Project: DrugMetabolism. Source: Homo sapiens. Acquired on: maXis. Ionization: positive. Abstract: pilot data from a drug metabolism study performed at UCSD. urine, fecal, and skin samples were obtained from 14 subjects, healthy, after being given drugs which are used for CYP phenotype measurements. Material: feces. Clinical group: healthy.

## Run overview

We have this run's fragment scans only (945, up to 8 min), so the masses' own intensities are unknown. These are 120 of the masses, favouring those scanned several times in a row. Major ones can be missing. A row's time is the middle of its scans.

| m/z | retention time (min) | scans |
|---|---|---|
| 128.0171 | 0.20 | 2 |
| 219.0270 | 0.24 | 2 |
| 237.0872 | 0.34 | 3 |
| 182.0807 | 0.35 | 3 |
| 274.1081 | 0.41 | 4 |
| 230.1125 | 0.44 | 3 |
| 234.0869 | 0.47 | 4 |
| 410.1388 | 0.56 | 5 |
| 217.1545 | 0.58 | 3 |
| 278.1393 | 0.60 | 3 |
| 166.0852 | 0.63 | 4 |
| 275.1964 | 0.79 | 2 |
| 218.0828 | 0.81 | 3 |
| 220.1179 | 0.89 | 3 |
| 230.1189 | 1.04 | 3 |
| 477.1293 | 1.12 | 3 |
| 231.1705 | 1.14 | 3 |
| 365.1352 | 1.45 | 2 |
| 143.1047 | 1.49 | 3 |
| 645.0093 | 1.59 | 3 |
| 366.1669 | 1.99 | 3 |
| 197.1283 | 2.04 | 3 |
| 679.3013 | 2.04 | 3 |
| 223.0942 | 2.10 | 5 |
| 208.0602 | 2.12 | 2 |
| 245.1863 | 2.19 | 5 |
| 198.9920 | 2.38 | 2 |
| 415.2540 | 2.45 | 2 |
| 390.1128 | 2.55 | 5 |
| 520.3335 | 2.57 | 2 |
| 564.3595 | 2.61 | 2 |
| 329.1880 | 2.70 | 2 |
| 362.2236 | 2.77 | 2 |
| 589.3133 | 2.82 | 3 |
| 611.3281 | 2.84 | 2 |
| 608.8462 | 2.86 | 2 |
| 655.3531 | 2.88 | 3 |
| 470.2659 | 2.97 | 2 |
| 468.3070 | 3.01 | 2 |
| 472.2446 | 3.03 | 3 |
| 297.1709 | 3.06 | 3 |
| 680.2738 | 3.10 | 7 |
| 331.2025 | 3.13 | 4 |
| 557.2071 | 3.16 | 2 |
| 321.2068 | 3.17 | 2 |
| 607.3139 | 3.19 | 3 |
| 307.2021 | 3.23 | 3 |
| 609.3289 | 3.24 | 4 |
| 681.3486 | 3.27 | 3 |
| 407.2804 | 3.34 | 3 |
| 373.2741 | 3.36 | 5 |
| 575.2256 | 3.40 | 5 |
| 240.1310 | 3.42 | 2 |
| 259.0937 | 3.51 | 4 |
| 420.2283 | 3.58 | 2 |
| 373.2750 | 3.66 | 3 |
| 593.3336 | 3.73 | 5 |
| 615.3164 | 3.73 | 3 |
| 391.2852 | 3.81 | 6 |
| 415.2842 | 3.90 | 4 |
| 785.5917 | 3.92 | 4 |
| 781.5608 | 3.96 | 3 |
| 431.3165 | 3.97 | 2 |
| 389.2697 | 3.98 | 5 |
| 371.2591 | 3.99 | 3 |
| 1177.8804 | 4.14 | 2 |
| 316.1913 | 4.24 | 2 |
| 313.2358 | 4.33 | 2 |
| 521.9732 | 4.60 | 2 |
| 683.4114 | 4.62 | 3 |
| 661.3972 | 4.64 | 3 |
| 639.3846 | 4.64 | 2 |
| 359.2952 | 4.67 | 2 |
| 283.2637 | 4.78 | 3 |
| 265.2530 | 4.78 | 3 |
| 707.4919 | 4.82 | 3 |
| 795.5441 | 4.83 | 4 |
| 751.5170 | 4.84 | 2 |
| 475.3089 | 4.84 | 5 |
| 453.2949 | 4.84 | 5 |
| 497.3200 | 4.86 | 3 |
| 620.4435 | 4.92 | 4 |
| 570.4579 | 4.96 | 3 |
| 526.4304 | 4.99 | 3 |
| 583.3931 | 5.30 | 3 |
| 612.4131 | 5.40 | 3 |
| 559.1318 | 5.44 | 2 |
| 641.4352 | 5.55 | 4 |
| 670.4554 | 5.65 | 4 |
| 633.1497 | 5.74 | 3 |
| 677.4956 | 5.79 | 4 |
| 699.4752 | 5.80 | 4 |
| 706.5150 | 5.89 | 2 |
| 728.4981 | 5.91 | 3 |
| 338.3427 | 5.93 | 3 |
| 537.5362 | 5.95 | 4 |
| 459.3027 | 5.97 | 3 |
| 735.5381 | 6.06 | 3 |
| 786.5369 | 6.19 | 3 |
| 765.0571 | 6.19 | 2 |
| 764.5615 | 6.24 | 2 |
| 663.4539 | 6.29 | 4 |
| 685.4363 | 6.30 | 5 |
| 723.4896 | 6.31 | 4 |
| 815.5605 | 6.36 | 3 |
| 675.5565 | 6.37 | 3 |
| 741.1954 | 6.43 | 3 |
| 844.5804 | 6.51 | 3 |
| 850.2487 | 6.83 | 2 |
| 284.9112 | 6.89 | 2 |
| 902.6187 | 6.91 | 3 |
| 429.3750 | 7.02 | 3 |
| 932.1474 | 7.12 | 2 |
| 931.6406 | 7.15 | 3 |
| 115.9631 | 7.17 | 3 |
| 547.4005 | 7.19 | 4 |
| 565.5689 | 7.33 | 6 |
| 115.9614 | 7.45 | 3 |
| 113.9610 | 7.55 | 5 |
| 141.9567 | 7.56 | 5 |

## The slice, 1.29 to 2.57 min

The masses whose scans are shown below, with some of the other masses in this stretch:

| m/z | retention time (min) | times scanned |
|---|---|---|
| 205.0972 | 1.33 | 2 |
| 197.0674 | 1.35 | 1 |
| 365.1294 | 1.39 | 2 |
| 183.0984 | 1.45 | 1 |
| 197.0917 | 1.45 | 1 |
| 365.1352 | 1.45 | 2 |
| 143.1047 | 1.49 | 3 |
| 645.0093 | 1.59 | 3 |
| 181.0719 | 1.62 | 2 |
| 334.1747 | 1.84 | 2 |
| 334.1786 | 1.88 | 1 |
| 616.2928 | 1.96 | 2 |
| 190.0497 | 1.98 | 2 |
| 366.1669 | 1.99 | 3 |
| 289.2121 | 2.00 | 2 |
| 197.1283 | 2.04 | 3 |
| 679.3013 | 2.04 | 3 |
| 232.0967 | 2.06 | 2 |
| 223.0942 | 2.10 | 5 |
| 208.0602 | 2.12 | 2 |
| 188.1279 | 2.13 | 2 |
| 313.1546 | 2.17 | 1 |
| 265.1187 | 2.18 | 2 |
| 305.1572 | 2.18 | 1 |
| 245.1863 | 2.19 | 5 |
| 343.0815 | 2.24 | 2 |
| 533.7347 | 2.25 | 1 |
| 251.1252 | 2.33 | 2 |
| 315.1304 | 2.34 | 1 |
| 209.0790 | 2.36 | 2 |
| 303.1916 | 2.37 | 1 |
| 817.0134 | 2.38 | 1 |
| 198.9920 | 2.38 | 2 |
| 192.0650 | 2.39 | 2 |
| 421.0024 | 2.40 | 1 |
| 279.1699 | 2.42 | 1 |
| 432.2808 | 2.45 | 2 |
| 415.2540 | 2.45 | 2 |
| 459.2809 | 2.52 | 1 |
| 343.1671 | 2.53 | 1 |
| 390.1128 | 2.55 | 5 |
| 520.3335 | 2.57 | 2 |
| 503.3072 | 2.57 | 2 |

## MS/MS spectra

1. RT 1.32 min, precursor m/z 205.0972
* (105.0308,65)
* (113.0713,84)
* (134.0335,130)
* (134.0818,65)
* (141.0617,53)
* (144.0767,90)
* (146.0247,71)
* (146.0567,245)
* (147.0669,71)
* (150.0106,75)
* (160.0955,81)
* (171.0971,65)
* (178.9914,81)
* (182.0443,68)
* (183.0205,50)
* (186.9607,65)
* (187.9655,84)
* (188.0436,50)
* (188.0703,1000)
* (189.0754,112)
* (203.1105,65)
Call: Fragments: 188.0703 C11H10NO2+, 113.0713 C5H9N2O+. C11H13N2O2+; most likely C11H12N2O2 as [M+H]+. No structure assigned. (p = 0.86).
Candidates for C11H12N2O2 [M+H]+, with the chance of each: Tryptophan, NC(Cc1c[nH]c2ccccc12)C(=O)O: 0.13; 2-(1H-indol-3-ylmethylamino)acetic acid, O=C(O)CNCc1c[nH]c2ccccc12: 0.06; none of these: 0.81

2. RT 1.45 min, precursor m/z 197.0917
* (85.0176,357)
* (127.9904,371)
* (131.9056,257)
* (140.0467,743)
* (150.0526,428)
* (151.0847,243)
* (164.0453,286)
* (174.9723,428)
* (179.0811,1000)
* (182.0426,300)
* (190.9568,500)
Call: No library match. No confident formula. Mass differences fit H2O to 179.0811, CH2O2 to 151.0847.

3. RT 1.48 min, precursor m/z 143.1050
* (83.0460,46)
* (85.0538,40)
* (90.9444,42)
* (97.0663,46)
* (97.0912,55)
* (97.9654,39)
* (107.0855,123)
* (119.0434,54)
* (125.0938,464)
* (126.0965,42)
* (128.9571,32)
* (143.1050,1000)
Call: Composition C8H15O2+; not identified further. A better scan would help confirm this.

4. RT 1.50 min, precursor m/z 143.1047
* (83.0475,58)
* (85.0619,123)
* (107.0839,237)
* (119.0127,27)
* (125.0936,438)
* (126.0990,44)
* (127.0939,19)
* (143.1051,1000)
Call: Ion formula probably C6H16NaO2+. This ion alone may not settle the call. (p = 0.85)

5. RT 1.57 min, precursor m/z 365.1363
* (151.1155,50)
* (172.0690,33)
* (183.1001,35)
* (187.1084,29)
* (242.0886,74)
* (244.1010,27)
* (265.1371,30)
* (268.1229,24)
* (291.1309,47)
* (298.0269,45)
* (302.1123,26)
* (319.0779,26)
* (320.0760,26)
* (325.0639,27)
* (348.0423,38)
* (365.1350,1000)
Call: Composition C20H22NaO5+; not identified further. This ion alone may not settle the call.

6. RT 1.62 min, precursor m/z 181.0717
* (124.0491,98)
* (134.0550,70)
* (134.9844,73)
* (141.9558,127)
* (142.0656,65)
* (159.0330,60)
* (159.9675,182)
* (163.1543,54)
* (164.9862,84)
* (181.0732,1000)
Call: Composition C7H9N4O2+; not identified further. A better scan would help confirm this.

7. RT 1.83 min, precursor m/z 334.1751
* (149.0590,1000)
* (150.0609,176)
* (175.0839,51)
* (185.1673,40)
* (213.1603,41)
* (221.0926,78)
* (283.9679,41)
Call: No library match. Candidate ion formulas, none certain: C17H24N3O4+ 0.17.

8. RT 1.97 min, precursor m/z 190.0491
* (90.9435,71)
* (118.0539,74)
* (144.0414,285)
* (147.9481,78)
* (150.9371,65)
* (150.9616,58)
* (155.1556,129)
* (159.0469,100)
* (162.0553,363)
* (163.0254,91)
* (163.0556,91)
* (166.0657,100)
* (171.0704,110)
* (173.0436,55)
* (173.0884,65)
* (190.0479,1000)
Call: Composition C10H8NO3+; not identified further. A better scan would help confirm this.

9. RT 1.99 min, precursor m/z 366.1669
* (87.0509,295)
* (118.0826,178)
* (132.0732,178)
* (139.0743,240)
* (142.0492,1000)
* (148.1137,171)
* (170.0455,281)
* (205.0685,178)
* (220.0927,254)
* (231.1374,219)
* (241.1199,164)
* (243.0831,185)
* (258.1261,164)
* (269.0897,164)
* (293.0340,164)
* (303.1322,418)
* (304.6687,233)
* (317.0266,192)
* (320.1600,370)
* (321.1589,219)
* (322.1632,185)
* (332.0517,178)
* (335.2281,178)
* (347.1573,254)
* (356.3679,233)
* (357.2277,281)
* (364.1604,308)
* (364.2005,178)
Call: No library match. Candidate ion formulas, none certain: C17H24N3O6+ 0.35. Mass differences fit CH2O2 to 320.1600.

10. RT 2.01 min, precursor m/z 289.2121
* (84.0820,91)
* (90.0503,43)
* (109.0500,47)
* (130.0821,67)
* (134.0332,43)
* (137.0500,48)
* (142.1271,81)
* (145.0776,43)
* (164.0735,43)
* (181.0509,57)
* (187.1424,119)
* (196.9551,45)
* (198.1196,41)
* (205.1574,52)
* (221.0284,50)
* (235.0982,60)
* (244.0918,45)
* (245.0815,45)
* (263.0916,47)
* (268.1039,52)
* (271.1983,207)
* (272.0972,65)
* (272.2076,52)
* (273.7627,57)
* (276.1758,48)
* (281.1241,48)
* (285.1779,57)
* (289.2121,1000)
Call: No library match. Candidate ion formulas, none certain: C14H29N2O4+ 0.47. By mass alone: 84.0820 C5H10N+.

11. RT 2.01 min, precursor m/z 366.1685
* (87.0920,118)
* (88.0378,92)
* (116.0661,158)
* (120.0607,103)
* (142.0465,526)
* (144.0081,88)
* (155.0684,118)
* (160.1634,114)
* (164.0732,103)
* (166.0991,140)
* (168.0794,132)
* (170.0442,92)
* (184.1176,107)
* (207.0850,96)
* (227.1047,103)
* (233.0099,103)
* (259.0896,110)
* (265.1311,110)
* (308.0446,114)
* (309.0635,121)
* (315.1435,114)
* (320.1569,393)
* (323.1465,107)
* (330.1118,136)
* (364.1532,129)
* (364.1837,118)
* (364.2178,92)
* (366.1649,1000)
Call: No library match. No confident formula. By mass alone: 88.0378 C3H6NO2+, 87.0920 C4H11N2+.

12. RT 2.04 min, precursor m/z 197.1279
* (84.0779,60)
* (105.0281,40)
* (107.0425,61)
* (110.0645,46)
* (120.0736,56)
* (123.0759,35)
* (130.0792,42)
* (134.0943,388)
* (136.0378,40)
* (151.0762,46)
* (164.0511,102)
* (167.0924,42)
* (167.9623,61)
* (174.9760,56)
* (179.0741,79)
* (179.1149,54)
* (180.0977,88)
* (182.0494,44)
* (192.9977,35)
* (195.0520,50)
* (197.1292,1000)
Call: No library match. Candidate ion formulas, none certain: C10H17N2O2+ 0.46.

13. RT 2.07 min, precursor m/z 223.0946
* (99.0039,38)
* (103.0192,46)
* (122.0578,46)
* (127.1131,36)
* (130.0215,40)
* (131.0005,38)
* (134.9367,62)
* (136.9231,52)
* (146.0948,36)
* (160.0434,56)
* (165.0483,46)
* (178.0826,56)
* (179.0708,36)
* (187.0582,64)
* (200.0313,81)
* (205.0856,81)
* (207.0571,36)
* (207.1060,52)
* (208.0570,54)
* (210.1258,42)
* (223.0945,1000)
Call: Ion formula probably C10H16NaO4+. A better scan would help confirm this.

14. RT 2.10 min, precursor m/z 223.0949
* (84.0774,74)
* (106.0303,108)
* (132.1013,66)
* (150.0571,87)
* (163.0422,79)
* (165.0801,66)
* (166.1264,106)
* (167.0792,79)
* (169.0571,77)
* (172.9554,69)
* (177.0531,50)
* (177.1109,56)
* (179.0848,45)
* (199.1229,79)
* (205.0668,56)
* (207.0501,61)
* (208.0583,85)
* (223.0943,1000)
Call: Ion formula probably C10H16NaO4+. A better scan would help confirm this.

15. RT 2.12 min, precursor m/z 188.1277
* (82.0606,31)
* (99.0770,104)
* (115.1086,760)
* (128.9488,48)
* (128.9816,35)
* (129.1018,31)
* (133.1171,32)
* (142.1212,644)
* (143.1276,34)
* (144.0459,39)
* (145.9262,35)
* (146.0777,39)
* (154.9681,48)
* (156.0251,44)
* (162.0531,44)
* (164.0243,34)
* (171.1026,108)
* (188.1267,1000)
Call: Composition C9H18NO3+; not identified further. A better scan would help confirm this.

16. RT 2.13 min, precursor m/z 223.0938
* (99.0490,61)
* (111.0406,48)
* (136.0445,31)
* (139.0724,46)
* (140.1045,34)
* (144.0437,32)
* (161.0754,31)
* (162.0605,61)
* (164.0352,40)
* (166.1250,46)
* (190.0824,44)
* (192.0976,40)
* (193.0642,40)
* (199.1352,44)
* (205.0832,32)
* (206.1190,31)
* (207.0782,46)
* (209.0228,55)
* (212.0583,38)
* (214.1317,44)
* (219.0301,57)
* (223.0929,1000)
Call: Ion formula probably C10H16NaO4+. A better scan would help confirm this.

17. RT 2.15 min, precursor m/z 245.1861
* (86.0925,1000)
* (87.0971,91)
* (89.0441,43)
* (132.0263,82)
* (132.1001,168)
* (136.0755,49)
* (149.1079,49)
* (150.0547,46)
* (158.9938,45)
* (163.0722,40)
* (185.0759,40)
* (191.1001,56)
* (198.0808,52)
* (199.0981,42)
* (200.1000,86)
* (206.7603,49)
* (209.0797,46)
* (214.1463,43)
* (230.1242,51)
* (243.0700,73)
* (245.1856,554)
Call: Assigned product ions: 149.1079 C9H13N2+, 132.1001 C6H14NO2+. C12H25N2O3+; most likely C12H24N2O3 as [M+H]+. No structure assigned. Much of the strong signal is not assigned to this ion.

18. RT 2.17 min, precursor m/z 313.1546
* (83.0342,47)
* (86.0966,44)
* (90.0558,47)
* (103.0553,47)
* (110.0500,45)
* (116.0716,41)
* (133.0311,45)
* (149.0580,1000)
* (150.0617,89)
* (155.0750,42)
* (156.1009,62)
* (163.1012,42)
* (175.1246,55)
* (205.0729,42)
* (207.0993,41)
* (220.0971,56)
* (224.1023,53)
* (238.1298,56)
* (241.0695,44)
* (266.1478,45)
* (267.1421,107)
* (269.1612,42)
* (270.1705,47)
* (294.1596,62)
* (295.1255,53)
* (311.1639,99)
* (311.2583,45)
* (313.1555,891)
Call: Fragments: 220.0971 C12H14NO3+, 156.1009 C8H14NO2+, 149.0580 C9H9O2+. Ion formula probably C18H21N2O3+. (p = 0.53)

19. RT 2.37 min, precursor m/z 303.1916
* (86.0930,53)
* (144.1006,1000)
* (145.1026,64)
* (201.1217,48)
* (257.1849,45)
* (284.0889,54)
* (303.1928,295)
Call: Fragment formulas: 257.1849 C13H25N2O3+, 201.1217 C9H17N2O3+, 144.1006 C7H14NO2+. Ion formula probably C14H27N2O5+. (p = 0.55) Likely class: Carboxylic acids and derivatives.

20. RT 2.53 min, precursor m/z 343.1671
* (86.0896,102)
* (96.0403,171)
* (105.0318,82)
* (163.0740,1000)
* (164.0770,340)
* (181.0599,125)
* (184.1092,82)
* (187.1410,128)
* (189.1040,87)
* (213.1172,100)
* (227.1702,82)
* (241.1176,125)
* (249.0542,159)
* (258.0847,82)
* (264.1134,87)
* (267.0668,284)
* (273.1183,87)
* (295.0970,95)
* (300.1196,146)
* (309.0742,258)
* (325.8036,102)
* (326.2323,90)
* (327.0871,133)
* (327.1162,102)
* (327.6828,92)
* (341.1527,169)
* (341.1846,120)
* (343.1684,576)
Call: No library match. Candidate ion formulas, none certain: C19H23N2O4+ 0.10.

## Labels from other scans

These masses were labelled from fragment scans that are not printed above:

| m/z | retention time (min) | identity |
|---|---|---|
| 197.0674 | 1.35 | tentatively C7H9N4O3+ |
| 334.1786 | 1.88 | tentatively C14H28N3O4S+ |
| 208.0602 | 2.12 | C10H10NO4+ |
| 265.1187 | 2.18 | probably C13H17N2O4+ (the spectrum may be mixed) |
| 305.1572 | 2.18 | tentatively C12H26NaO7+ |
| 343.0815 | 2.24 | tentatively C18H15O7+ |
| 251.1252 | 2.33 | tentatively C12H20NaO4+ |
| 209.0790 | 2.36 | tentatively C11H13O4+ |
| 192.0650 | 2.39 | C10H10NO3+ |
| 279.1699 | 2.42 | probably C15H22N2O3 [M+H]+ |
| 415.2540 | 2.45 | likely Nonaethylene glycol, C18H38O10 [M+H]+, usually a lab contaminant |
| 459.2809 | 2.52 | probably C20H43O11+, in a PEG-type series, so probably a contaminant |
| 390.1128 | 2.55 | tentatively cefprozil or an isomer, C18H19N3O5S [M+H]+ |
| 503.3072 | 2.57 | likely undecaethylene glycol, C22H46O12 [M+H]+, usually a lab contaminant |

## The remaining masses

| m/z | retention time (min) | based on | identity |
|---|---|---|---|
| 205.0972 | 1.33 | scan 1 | probably C11H12N2O2 [M+H]+ |
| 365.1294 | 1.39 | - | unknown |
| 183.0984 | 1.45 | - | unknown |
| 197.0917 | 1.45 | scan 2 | unknown |
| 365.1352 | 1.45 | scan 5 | probably C20H22NaO5+ |
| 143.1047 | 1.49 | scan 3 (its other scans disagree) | probably C8H15O2+ |
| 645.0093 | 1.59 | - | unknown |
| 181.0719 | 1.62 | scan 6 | probably C7H9N4O2+ |
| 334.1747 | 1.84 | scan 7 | unknown |
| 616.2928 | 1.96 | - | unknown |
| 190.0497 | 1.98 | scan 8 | probably C10H8NO3+ |
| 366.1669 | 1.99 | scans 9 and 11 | unknown |
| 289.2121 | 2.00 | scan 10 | unknown |
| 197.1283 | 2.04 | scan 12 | unknown |
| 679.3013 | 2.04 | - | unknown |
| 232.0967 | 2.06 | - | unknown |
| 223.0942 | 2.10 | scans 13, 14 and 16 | tentatively C10H16NaO4+ |
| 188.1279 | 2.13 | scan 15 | probably C9H18NO3+ |
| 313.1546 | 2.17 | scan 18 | tentatively C18H21N2O3+ |
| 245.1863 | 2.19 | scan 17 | probably C12H24N2O3 [M+H]+ (the spectrum may be mixed) |
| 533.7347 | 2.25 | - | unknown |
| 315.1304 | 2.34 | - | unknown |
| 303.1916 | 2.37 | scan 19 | tentatively C14H27N2O5+ |
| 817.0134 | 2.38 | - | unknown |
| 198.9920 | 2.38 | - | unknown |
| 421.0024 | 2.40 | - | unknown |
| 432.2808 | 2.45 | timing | probably [M+NH4]+ of the molecule that gives 415.2540 (likely Nonaethylene glycol), usually a lab contaminant |
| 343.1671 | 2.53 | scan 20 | unknown |
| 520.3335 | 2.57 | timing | probably [M+NH4]+ of the molecule that gives 503.3072 (likely undecaethylene glycol), usually a lab contaminant |

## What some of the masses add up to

- At 2.45 min, 2 masses probably come from one molecule, likely Nonaethylene glycol (C18H38O10), usually a lab contaminant: 415.2540 [M+H]+ and 432.2808 [M+NH4]+.
- At 2.57 min, 2 masses probably come from one molecule, likely undecaethylene glycol (C22H46O12), usually a lab contaminant: 503.3072 [M+H]+ and 520.3335 [M+NH4]+.